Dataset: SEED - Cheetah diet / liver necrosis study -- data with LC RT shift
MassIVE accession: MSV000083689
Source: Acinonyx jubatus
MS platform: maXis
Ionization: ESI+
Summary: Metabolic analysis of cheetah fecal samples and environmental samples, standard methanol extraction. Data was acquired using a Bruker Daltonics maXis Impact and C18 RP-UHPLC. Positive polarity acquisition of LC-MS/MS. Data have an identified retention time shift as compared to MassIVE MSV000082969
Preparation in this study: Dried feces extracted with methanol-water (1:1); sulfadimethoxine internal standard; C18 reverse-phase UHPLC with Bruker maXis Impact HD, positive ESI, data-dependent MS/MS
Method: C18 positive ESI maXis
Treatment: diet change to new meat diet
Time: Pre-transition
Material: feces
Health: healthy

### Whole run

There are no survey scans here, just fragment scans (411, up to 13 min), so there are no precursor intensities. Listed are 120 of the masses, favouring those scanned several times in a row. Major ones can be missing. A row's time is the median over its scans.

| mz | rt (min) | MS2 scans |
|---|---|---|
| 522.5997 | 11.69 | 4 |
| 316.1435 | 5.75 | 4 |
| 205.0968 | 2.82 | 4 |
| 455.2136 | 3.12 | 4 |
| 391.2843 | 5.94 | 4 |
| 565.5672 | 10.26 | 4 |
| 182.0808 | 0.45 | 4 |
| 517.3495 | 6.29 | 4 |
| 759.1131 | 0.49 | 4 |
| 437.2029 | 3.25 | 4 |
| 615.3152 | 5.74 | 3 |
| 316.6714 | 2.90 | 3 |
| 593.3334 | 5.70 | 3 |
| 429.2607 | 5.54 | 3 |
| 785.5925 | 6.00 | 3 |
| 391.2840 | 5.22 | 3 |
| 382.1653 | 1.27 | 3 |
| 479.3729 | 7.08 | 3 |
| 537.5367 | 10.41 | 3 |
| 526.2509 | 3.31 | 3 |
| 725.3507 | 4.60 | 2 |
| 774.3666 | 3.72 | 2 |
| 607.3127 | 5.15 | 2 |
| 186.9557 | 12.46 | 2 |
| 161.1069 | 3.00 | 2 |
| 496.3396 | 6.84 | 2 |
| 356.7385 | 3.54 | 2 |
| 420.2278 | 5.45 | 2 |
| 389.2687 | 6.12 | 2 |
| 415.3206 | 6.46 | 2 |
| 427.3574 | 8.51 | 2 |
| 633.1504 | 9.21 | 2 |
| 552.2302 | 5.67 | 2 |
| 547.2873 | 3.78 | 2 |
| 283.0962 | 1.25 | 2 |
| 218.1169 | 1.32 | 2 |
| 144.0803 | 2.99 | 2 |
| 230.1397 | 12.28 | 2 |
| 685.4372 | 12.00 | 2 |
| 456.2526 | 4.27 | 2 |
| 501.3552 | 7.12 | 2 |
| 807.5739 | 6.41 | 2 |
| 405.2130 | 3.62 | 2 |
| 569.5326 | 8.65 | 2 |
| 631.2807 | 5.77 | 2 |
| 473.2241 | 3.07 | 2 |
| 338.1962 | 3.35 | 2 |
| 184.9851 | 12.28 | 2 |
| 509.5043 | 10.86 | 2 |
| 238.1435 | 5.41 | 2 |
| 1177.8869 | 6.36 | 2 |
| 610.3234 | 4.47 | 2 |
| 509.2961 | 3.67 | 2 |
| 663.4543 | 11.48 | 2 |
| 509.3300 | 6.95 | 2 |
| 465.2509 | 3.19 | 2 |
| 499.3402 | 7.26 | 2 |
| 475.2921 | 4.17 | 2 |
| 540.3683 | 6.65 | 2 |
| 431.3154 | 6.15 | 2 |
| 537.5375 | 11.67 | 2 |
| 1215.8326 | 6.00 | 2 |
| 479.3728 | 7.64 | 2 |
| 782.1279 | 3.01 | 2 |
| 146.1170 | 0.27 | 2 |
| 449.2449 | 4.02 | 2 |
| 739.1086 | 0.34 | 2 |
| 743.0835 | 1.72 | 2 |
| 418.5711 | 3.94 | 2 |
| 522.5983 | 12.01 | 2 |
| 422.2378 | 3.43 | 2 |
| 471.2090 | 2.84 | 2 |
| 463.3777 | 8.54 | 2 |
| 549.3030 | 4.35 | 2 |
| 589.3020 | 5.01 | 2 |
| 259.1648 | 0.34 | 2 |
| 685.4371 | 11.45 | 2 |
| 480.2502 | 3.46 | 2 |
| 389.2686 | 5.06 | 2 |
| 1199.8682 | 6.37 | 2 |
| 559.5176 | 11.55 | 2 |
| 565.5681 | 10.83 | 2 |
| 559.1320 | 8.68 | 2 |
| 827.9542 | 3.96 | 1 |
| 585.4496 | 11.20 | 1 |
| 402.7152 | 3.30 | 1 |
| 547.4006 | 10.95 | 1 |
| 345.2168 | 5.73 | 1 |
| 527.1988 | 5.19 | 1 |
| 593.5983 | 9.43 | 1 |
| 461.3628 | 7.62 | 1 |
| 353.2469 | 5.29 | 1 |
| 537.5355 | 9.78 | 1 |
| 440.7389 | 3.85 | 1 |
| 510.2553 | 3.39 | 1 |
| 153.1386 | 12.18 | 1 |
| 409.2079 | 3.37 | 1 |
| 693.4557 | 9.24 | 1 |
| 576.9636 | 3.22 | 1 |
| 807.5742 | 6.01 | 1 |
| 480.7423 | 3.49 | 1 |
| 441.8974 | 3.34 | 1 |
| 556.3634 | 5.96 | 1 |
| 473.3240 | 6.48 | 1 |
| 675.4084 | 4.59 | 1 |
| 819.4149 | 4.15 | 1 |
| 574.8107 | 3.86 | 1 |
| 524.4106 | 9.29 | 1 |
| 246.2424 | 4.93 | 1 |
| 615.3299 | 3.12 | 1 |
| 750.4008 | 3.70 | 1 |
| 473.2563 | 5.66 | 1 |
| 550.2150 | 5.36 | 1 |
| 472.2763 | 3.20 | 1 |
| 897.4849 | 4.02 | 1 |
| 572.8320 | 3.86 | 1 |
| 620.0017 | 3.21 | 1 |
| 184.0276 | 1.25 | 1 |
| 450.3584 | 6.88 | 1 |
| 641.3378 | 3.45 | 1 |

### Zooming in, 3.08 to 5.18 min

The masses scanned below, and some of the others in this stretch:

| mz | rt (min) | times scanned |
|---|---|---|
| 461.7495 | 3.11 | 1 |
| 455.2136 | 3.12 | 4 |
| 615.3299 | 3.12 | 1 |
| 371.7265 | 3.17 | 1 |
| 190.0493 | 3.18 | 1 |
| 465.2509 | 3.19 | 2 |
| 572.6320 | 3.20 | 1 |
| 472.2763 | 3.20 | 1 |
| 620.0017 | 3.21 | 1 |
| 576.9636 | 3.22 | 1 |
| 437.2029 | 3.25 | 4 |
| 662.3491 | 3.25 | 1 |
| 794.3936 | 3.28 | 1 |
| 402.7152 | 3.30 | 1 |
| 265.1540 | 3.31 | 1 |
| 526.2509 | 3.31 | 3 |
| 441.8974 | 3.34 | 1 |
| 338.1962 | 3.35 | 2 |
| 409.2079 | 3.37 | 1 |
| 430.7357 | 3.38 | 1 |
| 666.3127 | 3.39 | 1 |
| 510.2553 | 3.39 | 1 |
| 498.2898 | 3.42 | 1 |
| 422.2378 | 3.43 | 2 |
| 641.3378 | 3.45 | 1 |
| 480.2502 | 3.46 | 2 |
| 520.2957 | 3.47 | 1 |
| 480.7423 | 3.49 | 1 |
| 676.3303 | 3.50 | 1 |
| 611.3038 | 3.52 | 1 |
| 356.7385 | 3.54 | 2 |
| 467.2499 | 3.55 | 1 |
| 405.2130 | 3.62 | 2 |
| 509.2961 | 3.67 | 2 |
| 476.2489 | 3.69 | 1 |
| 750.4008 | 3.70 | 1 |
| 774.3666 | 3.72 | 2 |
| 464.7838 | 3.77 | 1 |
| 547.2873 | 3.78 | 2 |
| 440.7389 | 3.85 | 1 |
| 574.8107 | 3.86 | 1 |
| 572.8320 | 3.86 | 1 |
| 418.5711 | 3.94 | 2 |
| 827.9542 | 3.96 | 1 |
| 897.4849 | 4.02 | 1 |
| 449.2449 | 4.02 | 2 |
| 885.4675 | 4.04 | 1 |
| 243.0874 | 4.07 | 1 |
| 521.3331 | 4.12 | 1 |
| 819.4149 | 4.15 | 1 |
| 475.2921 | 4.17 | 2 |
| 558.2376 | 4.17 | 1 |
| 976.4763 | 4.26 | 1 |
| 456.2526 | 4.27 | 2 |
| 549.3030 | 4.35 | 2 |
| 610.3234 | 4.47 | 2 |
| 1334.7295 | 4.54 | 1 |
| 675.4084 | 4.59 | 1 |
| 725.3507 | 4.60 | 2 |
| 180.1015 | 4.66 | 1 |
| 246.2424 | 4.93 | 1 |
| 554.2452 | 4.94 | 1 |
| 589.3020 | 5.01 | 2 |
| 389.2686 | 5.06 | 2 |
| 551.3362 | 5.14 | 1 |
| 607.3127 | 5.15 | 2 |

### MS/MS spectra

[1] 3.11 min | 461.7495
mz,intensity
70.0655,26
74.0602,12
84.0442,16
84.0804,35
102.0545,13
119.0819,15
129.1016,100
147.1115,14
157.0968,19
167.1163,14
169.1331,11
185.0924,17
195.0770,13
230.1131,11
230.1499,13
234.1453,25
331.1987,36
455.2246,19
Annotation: Small ions: 169.1331 C9H17N2O+, 157.0968 C7H13N2O2+, 147.1115 C6H15N2O2+, 102.0545 C4H8NO2+, 84.0804 C5H10N+, 84.0442 C4H6NO+, 74.0602 C3H8NO+, 70.0655 C4H8N+.

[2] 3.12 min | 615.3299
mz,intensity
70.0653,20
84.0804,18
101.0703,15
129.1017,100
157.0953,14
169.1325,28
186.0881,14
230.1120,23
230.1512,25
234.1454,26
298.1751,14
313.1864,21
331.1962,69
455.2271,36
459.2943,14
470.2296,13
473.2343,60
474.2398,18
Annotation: Small ions: 101.0703 C4H9N2O+, 84.0804 C5H10N+, 70.0653 C4H8N+.

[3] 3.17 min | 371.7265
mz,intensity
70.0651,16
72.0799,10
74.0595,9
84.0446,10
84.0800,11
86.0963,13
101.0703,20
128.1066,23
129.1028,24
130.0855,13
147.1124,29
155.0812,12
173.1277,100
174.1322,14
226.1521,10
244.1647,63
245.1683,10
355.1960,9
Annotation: Small ions: 155.0812 C7H11N2O2+, 147.1124 C6H15N2O2+, 128.1066 C7H14NO+, 101.0703 C4H9N2O+, 86.0963 C5H12N+, 84.0800 C5H10N+, 84.0446 C4H6NO+, 74.0595 C3H8NO+, 72.0799 C4H10N+, 70.0651 C4H8N+.

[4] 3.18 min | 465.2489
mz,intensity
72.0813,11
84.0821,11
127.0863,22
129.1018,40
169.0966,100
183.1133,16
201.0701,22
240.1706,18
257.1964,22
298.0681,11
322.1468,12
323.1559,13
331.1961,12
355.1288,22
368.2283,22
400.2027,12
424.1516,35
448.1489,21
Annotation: Small ions: 127.0863 C6H11N2O+, 72.0813 C4H10N+.

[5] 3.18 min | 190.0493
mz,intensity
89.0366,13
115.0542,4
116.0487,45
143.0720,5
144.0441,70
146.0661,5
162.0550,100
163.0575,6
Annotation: Likely Kynurenic acid, O=C(O)c1cc(=O)c2ccccc2[nH]1 (C10H7NO3, [M+H]+). (p = 0.78). Class: Quinolines and derivatives.
Peak formulas, by exact mass: m/z 162.0550 C9H8NO2+ (loss of CO); m/z 144.0441 C9H6NO+ (loss of CH2O2); m/z 116.0487 C8H6N+ (loss of C2H2O3)
Possible structures for C10H7NO3 [M+H]+ (probability): Kynurenic acid, O=C(O)c1cc(=O)c2ccccc2[nH]1: 0.78; 8-hydroxy-2-quinolinecarboxylic acid, O=C(O)c1ccc2cccc(O)c2n1: 0.05; other: 0.17

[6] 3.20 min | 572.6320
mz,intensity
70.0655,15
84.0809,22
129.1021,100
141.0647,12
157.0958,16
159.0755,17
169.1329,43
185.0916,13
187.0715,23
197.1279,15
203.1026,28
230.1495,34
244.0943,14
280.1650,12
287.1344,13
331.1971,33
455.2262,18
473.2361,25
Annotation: Small ions: 159.0755 C6H11N2O3+, 141.0647 C6H9N2O2+, 129.1021 C6H13N2O+, 84.0809 C5H10N+, 70.0655 C4H8N+.

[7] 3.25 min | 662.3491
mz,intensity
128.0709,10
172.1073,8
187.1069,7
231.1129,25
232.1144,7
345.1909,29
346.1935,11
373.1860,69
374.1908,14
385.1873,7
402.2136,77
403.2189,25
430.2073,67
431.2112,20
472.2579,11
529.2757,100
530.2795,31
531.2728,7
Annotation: Small ions: 172.1073 C7H14N3O2+, 128.0709 C6H10NO2+.

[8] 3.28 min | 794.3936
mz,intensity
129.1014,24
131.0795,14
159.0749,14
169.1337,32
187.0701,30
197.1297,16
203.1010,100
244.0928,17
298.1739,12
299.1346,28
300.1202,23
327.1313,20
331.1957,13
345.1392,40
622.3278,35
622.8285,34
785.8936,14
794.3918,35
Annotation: Small ions: 169.1337 C9H17N2O+.

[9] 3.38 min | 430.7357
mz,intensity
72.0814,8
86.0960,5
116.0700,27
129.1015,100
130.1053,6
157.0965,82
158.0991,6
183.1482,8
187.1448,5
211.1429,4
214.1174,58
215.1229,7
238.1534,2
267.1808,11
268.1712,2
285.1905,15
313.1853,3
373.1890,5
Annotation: Small ions: 116.0700 C5H10NO2+, 86.0960 C5H12N+, 72.0814 C4H10N+.

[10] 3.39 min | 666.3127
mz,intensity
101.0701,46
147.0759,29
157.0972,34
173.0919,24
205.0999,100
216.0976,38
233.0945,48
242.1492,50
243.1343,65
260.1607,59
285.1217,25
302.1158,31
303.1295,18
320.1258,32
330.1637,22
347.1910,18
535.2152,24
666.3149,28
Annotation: Likely formula C26H47N7O11S ([M+H]+, ion C26H48N7O11S+). (p = 0.94).
Peak formulas, by exact mass: m/z 666.3149 C26H48N7O11S+ (precursor); m/z 535.2152 C20H35N6O9S+; m/z 347.1910 C14H27N4O6+; m/z 303.1295 C11H19N4O6+; m/z 242.1492 C11H20N3O3+; m/z 173.0919 C7H13N2O3+; m/z 157.0972 C7H13N2O2+; m/z 147.0759 C5H11N2O3+; m/z 101.0701 C4H9N2O+

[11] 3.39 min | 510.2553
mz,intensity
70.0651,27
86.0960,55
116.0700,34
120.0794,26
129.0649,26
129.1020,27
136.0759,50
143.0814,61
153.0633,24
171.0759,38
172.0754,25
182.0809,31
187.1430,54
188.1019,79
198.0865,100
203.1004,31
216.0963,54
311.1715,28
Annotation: Likely formula C23H35N5O8 ([M+H]+, ion C23H36N5O8+). (p = 0.94). Class: Polypeptides.
Peak formulas, by exact mass: m/z 216.0963 C8H14N3O4+; m/z 198.0865 C8H12N3O3+; m/z 188.1019 C7H14N3O3+; m/z 187.1430 C9H19N2O2+; m/z 182.0809 C9H12NO3+; m/z 172.0754 C11H10NO+; m/z 171.0759 C7H11N2O3+; m/z 143.0814 C6H11N2O2+; m/z 136.0759 C8H10NO+; m/z 129.1020 C6H13N2O+; m/z 129.0649 C5H9N2O2+; m/z 120.0794 C8H10N+; m/z 116.0700 C5H10NO2+; m/z 86.0960 C5H12N+; m/z 70.0651 C4H8N+

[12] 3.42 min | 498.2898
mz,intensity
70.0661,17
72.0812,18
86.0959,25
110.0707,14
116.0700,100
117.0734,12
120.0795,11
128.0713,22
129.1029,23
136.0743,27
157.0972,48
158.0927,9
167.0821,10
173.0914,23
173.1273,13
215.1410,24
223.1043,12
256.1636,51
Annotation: Tentative composition C23H40N5O7+. This scan alone may not settle the call. (p = 0.70).
Peak formulas, by exact mass: m/z 256.1636 C12H22N3O3+; m/z 215.1410 C13H17N3+•; m/z 173.1273 C8H17N2O2+; m/z 173.0914 C7H13N2O3+; m/z 158.0927 C6H12N3O2+; m/z 157.0972 C7H13N2O2+; m/z 120.0795 C8H10N+; m/z 116.0700 C5H10NO2+; m/z 110.0707 C5H8N3+; m/z 86.0959 C5H12N+; m/z 72.0812 C4H10N+

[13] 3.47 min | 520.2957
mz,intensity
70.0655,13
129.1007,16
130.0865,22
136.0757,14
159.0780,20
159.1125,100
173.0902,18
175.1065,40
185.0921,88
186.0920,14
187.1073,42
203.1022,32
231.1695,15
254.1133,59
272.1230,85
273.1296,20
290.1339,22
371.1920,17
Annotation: Likely formula C22H41N5O9 ([M+H]+, ion C22H42N5O9+). (p = 0.96). Class: Carboxylic acids and derivatives.
Peak formulas, by exact mass: m/z 371.1920 C16H27N4O6+; m/z 290.1339 C11H20N3O6+; m/z 273.1296 C8H21N2O8+; m/z 272.1230 C11H18N3O5+; m/z 254.1133 C11H16N3O4+; m/z 231.1695 C11H23N2O3+; m/z 203.1022 C8H15N2O4+; m/z 187.1073 C8H15N2O3+; m/z 185.0921 C8H13N2O3+; m/z 175.1065 C7H15N2O3+; m/z 159.1125 C7H15N2O2+; m/z 159.0780 C9H9N3+•; m/z 136.0757 C8H10NO+; m/z 130.0865 C6H12NO2+; m/z 70.0655 C4H8N+

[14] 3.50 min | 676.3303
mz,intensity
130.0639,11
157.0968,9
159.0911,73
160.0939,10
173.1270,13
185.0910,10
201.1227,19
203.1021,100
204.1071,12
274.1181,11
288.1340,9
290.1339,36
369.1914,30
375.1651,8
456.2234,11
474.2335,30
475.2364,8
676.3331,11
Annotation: Likely formula C31H45N7O10 ([M+H]+, ion C31H46N7O10+). (p = 0.99). Class: Polypeptides.
Peak formulas, by exact mass: m/z 676.3331 C31H46N7O10+ (precursor); m/z 288.1340 C15H18N3O3+; m/z 274.1181 C14H16N3O3+; m/z 203.1021 C8H15N2O4+; m/z 201.1227 C9H17N2O3+; m/z 185.0910 C8H13N2O3+; m/z 173.1270 C8H17N2O2+; m/z 159.0911 C10H11N2+; m/z 157.0968 C7H13N2O2+; m/z 130.0639 C9H8N+
Possible structures for C31H45N7O10 [M+H]+ (probability): CC(C)C(N)C(=O)NC(C(=O)NC(Cc1c[nH]c2ccccc12)C(=O)NC(CO)C(=O)N1CCCC1C(=O)NC(CO)C(=O)O)C(C)O (in silico): 0.19; other: 0.81

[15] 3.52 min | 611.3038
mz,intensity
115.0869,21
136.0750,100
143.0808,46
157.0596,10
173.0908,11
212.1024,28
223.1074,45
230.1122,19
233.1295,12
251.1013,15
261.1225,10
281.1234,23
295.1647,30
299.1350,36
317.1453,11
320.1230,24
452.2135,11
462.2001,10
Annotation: Likely formula C27H42N6O10 ([M+H]+, ion C27H43N6O10+). (p = 0.95). Class: Polypeptides.
Peak formulas, by exact mass: m/z 462.2001 C26H28N3O5+; m/z 452.2135 C20H30N5O7+; m/z 320.1230 C15H18N3O5+; m/z 317.1453 C12H21N4O6+; m/z 299.1350 C12H19N4O5+; m/z 261.1225 C14H17N2O3+; m/z 251.1013 C12H15N2O4+; m/z 230.1122 C9H16N3O4+; m/z 223.1074 C11H15N2O3+; m/z 212.1024 C9H14N3O3+; m/z 173.0908 C7H13N2O3+; m/z 157.0596 C6H9N2O3+; m/z 143.0808 C6H11N2O2+; m/z 136.0750 C8H10NO+; m/z 115.0869 C5H11N2O+
Possible structures for C27H42N6O10 [M+H]+ (probability): CC(C)CC(NC(=O)C(Cc1ccc(O)cc1)NC(=O)C(CO)NC(=O)C(CO)NC(=O)C(C)NC(=O)C(C)N)C(=O)O (in silico): 0.10; CCC(C)C(NC(=O)C(Cc1ccc(O)cc1)NC(=O)C(CO)NC(=O)C(CO)NC(=O)C(C)NC(=O)C(C)N)C(=O)O (in silico): 0.05; other: 0.85

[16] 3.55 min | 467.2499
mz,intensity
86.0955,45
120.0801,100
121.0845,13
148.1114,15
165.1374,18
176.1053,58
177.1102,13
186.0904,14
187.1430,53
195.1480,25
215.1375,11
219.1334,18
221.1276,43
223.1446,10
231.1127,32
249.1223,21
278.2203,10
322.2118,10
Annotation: Likely formula C22H34N4O7 ([M+H]+, ion C22H35N4O7+). (p = 0.98). Class: Polypeptides.
Peak formulas, by exact mass: m/z 322.2118 C17H28N3O3+; m/z 278.2203 C16H28N3O+; m/z 249.1223 C13H17N2O3+; m/z 231.1127 C13H15N2O2+; m/z 223.1446 C12H19N2O2+; m/z 221.1276 C12H17N2O2+; m/z 219.1334 C9H19N2O4+; m/z 215.1375 C10H19N2O3+; m/z 195.1480 C11H19N2O+; m/z 187.1430 C9H19N2O2+; m/z 186.0904 C12H12NO+; m/z 176.1053 C9H12N4+•; m/z 165.1374 C10H17N2+; m/z 148.1114 C10H14N+; m/z 120.0801 C8H10N+; m/z 86.0955 C5H12N+
Possible structures for C22H34N4O7 [M+H]+ (probability): CC(C)CC(NC(=O)C(NC(=O)C(N)Cc1ccccc1)C(C)O)C(=O)NC(CO)C(=O)O (in silico): 0.16; CCC(C)C(NC(=O)C(NC(=O)C(N)Cc1ccccc1)C(C)O)C(=O)NC(CO)C(=O)O (in silico): 0.07; other: 0.77

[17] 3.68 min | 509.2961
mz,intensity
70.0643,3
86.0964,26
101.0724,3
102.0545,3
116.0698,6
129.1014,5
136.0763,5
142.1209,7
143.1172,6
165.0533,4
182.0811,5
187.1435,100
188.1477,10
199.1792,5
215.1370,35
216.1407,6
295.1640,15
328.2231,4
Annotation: Likely formula C25H40N4O7 ([M+H]+, ion C25H41N4O7+). (p = 0.97). Class: Polypeptides.
Peak formulas, by exact mass: m/z 295.1640 C15H23N2O4+; m/z 199.1792 C11H23N2O+; m/z 187.1435 C9H19N2O2+; m/z 182.0811 C9H12NO3+; m/z 143.1172 C7H15N2O+; m/z 129.1014 C6H13N2O+; m/z 116.0698 C5H10NO2+; m/z 86.0964 C5H12N+
Possible structures for C25H40N4O7 [M+H]+ (probability): CCC(C)C(NC(=O)C(N)C(C)O)C(=O)NC(CC(C)C)C(=O)NC(Cc1ccc(O)cc1)C(=O)O (in silico): 0.07; CC(C)CC(NC(=O)C(CC(C)C)NC(=O)C(N)C(C)O)C(=O)NC(Cc1ccc(O)cc1)C(=O)O (in silico): 0.04; other: 0.89

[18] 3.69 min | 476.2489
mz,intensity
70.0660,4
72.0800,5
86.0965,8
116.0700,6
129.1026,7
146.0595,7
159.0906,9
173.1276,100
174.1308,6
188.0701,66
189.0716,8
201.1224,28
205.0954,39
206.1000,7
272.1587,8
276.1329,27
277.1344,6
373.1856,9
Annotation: Likely formula C23H33N5O6 ([M+H]+, ion C23H34N5O6+). (p = 0.98). Class: Polypeptides.
Peak formulas, by exact mass: m/z 373.1856 C19H25N4O4+; m/z 276.1329 C14H18N3O3+; m/z 272.1587 C12H22N3O4+; m/z 201.1224 C9H17N2O3+; m/z 188.0701 C11H10NO2+; m/z 173.1276 C8H17N2O2+; m/z 159.0906 C10H11N2+; m/z 146.0595 C9H8NO+; m/z 129.1026 C6H13N2O+; m/z 116.0700 C5H10NO2+; m/z 86.0965 C5H12N+; m/z 72.0800 C4H10N+
Possible structures for C23H33N5O6 [M+H]+ (probability): CC(C)CC(NC(=O)C(N)CO)C(=O)NC(C)C(=O)NC(Cc1c[nH]c2ccccc12)C(=O)O (in silico): 0.08; CCC(C)C(NC(=O)C(N)CO)C(=O)NC(C)C(=O)NC(Cc1c[nH]c2ccccc12)C(=O)O (in silico): 0.03; other: 0.89

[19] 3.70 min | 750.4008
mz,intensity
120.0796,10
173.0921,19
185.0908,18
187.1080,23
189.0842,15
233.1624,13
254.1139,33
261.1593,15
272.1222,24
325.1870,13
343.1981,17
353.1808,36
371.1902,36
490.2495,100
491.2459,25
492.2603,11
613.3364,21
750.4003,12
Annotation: Small ions: 120.0796 C8H10N+.

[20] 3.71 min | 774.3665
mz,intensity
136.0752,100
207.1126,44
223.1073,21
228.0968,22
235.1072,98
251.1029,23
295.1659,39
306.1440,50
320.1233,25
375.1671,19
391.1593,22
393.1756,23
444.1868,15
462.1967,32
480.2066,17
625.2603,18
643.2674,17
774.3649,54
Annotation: Likely formula C36H51N7O12 ([M+H]+, ion C36H52N7O12+). (p = 0.96). Class: Polypeptides.
Peak formulas, by exact mass: m/z 774.3649 C36H52N7O12+ (precursor); m/z 643.2674 C30H39N6O10+; m/z 235.1072 C12H15N2O3+; m/z 228.0968 C9H14N3O4+; m/z 223.1073 C11H15N2O3+; m/z 207.1126 C11H15N2O2+; m/z 136.0752 C8H10NO+
Possible structures for C36H51N7O12 [M+H]+ (probability): CC(C)CC(NC(=O)C(Cc1ccc(O)cc1)NC(=O)C(CO)NC(=O)C(CO)NC(=O)C(C)NC(=O)C(C)NC(=O)C(N)Cc1ccc(O)cc1)C(=O)O (in silico): 0.15; other: 0.85

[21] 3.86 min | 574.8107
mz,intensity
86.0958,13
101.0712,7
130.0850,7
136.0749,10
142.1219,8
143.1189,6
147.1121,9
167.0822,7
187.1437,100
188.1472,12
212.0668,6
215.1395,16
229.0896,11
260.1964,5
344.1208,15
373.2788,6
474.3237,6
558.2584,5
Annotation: Small ions: 147.1121 C6H15N2O2+, 101.0712 C4H9N2O+, 86.0958 C5H12N+.

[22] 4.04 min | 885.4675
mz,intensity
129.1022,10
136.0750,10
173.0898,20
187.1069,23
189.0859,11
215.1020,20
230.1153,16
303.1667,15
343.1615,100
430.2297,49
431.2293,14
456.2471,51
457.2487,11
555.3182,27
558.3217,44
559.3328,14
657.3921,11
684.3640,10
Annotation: Small ions: 129.1022 C6H13N2O+.

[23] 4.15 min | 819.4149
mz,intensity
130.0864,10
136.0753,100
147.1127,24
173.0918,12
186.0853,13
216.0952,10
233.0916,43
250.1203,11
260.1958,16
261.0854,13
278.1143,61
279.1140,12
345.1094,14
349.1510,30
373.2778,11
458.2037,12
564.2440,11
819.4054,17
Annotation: Small ions: 136.0753 C8H10NO+, 130.0864 C6H12NO2+.

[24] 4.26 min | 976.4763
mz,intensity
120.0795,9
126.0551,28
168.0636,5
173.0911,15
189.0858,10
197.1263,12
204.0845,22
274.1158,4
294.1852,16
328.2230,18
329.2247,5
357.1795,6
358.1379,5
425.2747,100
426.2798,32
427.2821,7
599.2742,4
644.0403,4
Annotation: Small ions: 173.0911 C7H13N2O3+, 126.0551 C6H8NO2+, 120.0795 C8H10N+.

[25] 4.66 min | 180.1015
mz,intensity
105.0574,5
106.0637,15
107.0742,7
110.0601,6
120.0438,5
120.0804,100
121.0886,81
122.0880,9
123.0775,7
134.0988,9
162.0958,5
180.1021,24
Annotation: Likely formula C10H13NO2 ([M+H]+, ion C10H14NO2+). (p = 0.80).
Peak formulas, by exact mass: m/z 180.1021 C10H14NO2+ (precursor); m/z 121.0886 C8H11N+•; m/z 120.0804 C8H10N+ (loss of C2H4O2); m/z 120.0438 C7H6NO+ (loss of C3H8O); m/z 110.0601 C6H8NO+ (loss of C4H6O)

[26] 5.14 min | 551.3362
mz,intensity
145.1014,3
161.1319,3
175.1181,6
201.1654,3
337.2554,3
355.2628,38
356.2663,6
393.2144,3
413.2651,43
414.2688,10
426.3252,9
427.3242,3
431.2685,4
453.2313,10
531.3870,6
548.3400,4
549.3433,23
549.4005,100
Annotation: The ion is C26H51N2O8S+. This scan alone may not settle the call.

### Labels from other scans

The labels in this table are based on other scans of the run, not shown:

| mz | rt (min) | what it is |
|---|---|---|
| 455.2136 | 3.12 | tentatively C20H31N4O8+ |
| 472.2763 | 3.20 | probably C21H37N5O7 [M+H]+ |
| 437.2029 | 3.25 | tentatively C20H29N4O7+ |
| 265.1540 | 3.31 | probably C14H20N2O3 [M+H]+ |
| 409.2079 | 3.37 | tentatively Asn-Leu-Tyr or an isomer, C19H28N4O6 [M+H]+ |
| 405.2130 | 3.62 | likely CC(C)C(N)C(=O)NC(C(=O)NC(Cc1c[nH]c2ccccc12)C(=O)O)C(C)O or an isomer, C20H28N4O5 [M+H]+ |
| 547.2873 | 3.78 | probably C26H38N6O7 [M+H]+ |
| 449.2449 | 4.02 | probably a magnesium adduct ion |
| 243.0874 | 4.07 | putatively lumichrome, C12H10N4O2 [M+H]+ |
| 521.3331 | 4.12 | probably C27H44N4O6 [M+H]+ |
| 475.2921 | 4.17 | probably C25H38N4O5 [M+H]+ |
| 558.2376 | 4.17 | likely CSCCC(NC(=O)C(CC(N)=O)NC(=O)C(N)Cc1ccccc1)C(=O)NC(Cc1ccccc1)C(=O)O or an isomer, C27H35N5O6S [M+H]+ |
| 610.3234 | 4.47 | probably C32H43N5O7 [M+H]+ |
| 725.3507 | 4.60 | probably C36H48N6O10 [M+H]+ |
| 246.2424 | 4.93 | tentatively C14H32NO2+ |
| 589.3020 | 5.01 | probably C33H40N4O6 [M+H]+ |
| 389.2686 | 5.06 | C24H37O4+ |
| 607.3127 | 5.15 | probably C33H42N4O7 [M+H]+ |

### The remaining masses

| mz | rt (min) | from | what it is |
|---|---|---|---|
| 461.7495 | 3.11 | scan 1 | unlabelled |
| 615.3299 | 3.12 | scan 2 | unlabelled |
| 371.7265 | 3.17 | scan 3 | unlabelled |
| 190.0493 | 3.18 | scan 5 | likely Kynurenic acid, C10H7NO3 [M+H]+ |
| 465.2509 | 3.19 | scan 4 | unlabelled |
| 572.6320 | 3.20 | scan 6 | unlabelled |
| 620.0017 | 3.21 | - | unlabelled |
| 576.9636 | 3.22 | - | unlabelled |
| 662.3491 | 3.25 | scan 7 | unlabelled |
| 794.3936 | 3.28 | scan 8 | unlabelled |
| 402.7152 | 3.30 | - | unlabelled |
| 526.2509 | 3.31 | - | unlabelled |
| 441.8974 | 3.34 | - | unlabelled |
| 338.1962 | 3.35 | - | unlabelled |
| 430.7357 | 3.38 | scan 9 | unlabelled |
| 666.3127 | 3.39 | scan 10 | probably C26H47N7O11S [M+H]+ |
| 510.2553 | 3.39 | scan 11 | probably C23H35N5O8 [M+H]+ |
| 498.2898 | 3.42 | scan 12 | tentatively C23H40N5O7+ |
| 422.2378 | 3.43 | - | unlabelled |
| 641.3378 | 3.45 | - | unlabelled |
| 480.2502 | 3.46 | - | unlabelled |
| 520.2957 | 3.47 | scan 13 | probably C22H41N5O9 [M+H]+ |
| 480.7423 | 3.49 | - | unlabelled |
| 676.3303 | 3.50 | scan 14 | probably C31H45N7O10 [M+H]+ |
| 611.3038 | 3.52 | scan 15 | probably C27H42N6O10 [M+H]+ |
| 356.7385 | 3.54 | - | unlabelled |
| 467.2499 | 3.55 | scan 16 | probably C22H34N4O7 [M+H]+ |
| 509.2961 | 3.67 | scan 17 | probably C25H40N4O7 [M+H]+ |
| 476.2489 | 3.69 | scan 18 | probably C23H33N5O6 [M+H]+ |
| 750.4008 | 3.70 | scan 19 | unlabelled |
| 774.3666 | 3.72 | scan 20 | probably C36H51N7O12 [M+H]+ |
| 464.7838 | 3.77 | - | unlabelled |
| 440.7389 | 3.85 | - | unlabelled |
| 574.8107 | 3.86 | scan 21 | unlabelled |
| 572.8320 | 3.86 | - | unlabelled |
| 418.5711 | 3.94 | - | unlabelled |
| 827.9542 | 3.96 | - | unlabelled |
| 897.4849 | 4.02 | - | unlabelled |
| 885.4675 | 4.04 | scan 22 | unlabelled |
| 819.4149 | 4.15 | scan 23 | unlabelled |
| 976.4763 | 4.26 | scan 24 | unlabelled |
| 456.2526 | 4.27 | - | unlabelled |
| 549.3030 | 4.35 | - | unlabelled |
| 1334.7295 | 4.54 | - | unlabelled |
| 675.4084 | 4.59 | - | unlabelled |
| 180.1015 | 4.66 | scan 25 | probably C10H13NO2 [M+H]+ |
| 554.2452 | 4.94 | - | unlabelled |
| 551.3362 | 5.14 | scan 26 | probably C26H51N2O8S+ |